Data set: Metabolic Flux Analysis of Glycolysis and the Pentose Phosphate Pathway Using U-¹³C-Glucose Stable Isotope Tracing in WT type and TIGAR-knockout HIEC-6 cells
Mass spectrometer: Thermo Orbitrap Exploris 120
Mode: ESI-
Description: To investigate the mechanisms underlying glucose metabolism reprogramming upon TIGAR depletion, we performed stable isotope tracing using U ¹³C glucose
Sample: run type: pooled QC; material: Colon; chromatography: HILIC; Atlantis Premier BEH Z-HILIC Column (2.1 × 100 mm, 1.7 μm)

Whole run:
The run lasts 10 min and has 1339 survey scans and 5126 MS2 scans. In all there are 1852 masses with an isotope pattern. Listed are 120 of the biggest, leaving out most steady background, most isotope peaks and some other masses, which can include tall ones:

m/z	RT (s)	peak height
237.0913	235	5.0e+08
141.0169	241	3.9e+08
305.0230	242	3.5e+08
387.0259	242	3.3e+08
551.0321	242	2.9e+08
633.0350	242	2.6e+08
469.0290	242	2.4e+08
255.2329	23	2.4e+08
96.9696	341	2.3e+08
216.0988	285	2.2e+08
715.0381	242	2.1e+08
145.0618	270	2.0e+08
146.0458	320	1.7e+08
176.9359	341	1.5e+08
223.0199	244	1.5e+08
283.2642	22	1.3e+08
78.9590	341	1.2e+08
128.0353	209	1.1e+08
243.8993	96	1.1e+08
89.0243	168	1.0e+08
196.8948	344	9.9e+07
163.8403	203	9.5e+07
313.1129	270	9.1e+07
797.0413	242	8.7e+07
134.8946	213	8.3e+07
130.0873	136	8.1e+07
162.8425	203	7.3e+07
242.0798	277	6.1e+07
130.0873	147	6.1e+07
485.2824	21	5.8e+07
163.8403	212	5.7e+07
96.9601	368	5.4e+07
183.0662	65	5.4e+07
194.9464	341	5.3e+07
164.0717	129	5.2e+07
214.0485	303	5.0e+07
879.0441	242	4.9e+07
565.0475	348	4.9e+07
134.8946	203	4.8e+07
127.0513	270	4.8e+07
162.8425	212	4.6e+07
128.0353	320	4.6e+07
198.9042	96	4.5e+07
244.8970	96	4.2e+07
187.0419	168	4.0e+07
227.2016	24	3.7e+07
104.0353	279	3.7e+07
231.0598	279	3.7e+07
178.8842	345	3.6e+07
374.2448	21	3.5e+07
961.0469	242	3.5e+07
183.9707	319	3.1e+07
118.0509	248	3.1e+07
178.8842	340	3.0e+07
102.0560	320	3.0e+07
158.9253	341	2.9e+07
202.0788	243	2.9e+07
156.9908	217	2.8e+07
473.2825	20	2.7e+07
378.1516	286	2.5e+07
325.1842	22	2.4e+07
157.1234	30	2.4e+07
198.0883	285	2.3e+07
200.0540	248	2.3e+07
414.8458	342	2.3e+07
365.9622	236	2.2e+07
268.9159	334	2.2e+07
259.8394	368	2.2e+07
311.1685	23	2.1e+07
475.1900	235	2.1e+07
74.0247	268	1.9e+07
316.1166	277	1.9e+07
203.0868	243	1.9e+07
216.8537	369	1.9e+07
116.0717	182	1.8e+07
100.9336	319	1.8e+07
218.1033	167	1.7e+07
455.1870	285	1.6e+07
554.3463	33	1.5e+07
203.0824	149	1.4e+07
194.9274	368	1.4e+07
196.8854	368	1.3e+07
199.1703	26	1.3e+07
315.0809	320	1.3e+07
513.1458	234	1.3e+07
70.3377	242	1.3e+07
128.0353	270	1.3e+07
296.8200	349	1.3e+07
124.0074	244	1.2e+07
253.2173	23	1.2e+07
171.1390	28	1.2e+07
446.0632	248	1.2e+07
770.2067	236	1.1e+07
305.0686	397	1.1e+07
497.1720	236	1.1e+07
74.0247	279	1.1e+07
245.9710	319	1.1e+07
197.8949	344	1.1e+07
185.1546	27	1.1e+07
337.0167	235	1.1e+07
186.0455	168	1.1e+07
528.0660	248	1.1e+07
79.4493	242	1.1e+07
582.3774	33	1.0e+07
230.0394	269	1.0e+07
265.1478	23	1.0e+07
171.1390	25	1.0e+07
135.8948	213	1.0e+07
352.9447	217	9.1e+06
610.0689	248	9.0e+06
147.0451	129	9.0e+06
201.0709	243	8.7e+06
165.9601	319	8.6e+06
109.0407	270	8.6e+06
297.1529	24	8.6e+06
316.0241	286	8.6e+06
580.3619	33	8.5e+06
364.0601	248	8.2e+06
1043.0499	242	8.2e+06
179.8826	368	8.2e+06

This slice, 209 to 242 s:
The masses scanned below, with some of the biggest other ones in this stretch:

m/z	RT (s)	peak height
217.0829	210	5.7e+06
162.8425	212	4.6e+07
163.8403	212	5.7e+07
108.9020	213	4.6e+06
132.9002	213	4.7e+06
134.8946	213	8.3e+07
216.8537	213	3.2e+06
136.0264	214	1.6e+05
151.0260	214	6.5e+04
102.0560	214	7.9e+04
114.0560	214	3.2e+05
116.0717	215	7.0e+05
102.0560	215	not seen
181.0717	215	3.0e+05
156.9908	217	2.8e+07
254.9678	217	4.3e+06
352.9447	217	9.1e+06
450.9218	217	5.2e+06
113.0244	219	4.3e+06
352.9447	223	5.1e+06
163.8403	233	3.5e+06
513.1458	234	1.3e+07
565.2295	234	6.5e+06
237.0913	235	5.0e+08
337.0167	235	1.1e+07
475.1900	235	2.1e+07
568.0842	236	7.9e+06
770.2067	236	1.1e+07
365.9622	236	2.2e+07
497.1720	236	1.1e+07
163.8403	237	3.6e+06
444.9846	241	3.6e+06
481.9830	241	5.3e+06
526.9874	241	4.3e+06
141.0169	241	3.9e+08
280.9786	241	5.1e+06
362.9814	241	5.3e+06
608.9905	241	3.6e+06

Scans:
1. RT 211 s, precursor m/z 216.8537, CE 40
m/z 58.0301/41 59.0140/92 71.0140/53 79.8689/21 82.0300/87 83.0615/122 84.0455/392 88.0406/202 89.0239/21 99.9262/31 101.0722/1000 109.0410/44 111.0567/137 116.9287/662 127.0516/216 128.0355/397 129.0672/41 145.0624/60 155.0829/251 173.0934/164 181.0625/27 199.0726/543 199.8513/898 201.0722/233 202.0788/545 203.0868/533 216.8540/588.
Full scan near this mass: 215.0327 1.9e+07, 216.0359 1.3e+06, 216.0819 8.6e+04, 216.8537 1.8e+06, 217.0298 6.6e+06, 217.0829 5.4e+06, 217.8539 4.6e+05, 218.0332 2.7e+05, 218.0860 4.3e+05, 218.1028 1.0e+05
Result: Formula: undetermined. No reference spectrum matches. The spectrum may be mixed.

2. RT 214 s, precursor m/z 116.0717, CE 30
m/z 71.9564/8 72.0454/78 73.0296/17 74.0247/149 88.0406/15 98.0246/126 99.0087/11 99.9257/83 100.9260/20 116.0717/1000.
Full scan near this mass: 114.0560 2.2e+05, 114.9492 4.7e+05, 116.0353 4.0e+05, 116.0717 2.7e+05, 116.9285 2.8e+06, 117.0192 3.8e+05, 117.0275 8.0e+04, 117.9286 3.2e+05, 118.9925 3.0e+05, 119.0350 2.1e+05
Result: Likely formula C5H11NO2 ([M-H]-, ion C5H10NO2-). Estimated probability 0.97.
Peaks:
- 116.0717: C5H10NO2- (precursor)
- 88.0406: C3H6NO2-
- 74.0247: C2H4NO2-
- 73.0296: C3H5O2-
- 72.0454: C3H6NO-
Candidates for C5H11NO2 [M-H]-, with the chance of each:
- VALINE, CC(C)C(N)C(=O)O, p=17%
- Norvaline, CCCC(N)C(=O)O, p=9%
- something else, p=74%

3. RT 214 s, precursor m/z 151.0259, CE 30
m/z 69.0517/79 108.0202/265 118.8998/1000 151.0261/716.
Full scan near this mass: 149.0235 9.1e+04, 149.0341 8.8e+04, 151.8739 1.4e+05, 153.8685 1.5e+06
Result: Tentative composition C5H3N4O2-.

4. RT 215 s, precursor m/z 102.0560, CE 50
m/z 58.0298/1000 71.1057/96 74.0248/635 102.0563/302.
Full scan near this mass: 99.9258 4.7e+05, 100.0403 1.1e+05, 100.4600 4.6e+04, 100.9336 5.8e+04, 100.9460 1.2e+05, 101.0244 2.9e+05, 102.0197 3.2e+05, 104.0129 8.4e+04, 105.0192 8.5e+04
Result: Likely formula C4H9NO2 ([M-H]-, ion C4H8NO2-). Estimated probability 0.96.
Peaks:
- 102.0563: C4H8NO2- (precursor)
- 74.0248: C2H4NO2-
- 58.0298: C2H4NO-
Candidates for C4H9NO2 [M-H]-, with the chance of each:
- N-Ethylglycine, CCNCC(=O)O, p=15%
- N-(2-Hydroxyethyl)acetamide, CC(=O)NCCO, p=5%
- something else, p=80%

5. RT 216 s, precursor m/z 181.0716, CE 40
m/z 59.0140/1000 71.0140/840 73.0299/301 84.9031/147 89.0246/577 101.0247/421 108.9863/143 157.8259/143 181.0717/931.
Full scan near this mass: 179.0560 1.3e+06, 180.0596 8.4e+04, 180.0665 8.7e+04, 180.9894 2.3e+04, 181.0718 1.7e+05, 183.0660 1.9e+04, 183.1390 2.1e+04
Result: [M-H]- of C6H14O6. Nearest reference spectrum Mannitol, OCC(O)C(O)C(O)C(O)CO; the fit is partial, so an isomer is as likely.
Peaks:
- 181.0717: C6H13O6- (precursor)
- 101.0247: C4H5O3-
- 89.0246: C3H5O3-
- 73.0299: C3H5O2-
- 71.0140: C3H3O2-
- 59.0140: C2H3O2-

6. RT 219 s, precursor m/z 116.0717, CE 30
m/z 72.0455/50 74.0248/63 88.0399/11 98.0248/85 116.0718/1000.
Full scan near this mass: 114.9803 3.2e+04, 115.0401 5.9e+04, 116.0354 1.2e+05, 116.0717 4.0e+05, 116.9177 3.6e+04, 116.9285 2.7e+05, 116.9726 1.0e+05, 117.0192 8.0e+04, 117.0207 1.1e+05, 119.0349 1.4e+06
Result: Likely formula C5H11NO2 ([M-H]-, ion C5H10NO2-). Estimated probability 0.85.
Peaks:
- 116.0718: C5H10NO2- (precursor)
- 88.0399: C3H6NO2-
- 74.0248: C2H4NO2-
- 72.0455: C3H6NO-

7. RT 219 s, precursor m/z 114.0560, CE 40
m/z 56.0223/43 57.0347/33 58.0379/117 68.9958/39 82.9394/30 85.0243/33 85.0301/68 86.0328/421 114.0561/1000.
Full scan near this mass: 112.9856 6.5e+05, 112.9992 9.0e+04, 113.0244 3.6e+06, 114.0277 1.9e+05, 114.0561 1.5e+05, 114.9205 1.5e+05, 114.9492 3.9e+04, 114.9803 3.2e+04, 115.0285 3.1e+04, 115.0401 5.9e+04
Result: Tentative composition C5H8NO2-. This scan alone may not settle the call. The spectrum may be mixed.

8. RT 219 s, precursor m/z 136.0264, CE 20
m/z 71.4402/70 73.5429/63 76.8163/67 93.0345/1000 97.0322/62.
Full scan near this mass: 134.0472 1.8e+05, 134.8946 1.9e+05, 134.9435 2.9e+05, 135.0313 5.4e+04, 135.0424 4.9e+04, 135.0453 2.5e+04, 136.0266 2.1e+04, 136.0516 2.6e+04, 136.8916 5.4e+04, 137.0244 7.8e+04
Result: Tentative composition C4H2N5O-. This ion alone may not settle the call. Much of the strong signal is not assigned to this ion. The spectrum may be mixed.

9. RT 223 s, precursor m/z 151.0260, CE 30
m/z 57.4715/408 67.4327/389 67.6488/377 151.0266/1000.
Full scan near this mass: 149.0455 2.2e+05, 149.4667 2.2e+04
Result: Tentative composition C5H3N4O2-. This scan alone may not settle the call.

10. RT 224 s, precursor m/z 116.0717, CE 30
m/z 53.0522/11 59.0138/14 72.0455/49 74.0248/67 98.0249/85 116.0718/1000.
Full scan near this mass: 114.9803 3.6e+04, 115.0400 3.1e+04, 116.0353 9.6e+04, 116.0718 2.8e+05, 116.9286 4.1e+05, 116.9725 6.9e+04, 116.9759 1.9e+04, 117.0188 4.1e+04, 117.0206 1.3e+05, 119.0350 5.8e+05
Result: Likely formula C5H11NO2 ([M-H]-, ion C5H10NO2-). Estimated probability 0.79.
Peaks:
- 116.0718: C5H10NO2- (precursor)
- 74.0248: C2H4NO2-
- 72.0455: C3H6NO-
- 59.0138: C2H3O2-

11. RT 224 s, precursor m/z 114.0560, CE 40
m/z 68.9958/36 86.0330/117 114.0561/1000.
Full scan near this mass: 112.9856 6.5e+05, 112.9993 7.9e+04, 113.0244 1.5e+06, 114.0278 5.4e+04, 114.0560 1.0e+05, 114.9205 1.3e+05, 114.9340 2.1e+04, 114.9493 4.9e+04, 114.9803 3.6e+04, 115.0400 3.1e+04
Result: The ion is C5H8NO2-. This scan alone may not settle the call.

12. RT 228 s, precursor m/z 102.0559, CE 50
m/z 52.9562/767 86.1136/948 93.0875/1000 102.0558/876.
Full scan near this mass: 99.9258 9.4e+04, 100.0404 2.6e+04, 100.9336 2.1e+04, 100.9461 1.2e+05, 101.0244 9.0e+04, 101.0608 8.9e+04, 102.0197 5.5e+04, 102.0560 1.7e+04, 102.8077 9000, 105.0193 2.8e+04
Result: Tentative composition C4H8NO2-. Much of the strong signal is not assigned to this ion. The spectrum may be mixed.

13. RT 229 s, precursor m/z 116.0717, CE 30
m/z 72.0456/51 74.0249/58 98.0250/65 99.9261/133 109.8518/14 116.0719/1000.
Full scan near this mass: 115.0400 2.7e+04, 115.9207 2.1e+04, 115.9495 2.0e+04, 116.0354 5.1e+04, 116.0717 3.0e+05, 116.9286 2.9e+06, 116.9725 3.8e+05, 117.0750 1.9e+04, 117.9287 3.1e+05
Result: Likely formula C5H11NO2 ([M-H]-, ion C5H10NO2-).

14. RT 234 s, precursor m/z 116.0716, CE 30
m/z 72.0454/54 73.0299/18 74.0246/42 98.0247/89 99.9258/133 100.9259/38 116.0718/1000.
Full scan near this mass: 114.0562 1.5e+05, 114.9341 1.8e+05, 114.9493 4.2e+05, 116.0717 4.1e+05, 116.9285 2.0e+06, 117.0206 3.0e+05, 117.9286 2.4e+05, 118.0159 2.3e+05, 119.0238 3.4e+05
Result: Likely formula C5H11NO2 ([M-H]-, ion C5H10NO2-).

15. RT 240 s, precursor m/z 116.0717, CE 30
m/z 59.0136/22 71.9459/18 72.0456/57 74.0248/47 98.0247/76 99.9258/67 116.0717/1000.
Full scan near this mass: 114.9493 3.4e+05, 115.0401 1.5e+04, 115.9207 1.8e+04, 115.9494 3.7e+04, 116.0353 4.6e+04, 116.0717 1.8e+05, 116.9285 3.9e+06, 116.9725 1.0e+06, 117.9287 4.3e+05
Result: Likely formula C5H11NO2 ([M-H]-, ion C5H10NO2-).

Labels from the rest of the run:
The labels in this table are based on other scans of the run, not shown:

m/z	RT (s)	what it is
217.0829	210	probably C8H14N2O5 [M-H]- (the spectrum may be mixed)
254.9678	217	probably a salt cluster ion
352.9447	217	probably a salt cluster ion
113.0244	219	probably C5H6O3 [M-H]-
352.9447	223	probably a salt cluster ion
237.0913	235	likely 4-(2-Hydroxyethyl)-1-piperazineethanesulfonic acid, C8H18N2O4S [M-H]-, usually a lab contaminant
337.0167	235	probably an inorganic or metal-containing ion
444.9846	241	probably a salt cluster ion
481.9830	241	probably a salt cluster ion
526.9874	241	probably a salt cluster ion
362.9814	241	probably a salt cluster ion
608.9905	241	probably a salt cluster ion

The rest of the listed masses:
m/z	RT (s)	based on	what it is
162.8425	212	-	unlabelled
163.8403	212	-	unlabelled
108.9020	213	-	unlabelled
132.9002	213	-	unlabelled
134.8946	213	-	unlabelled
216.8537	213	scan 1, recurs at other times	unlabelled (perhaps background, or a peak's tail)
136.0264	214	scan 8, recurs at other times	tentatively C4H2N5O- (the spectrum may be mixed) (perhaps background, or a peak's tail)
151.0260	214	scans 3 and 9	tentatively C5H3N4O2-
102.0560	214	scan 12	tentatively C4H8NO2- (the spectrum may be mixed)
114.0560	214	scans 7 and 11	tentatively C5H8NO2- (the spectrum may be mixed)
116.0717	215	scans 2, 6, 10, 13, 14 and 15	probably C5H11NO2 [M-H]-
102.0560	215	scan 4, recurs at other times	probably C4H9NO2 [M-H]- (not in the survey scan, so doubtful) (perhaps background, or a peak's tail)
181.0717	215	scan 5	tentatively Mannitol or an isomer, C6H14O6 [M-H]-
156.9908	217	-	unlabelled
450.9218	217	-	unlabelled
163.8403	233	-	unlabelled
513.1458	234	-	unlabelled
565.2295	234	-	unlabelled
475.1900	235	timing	probably [2M-H]- of the molecule that gives 237.0913 (C8H18N2O4S), usually a lab contaminant
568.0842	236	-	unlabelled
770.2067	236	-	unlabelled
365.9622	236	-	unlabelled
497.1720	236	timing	probably [2M+Na-2H]- of the molecule that gives 237.0913 (C8H18N2O4S), usually a lab contaminant
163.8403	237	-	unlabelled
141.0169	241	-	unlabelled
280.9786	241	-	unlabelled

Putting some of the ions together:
- At 235 s, 3 masses probably come from one molecule, likely 4-(2-Hydroxyethyl)-1-piperazineethanesulfonic acid (C8H18N2O4S), usually a lab contaminant: 237.0913 [M-H]-, 475.1900 [2M-H]- and 497.1720 [2M+Na-2H]-.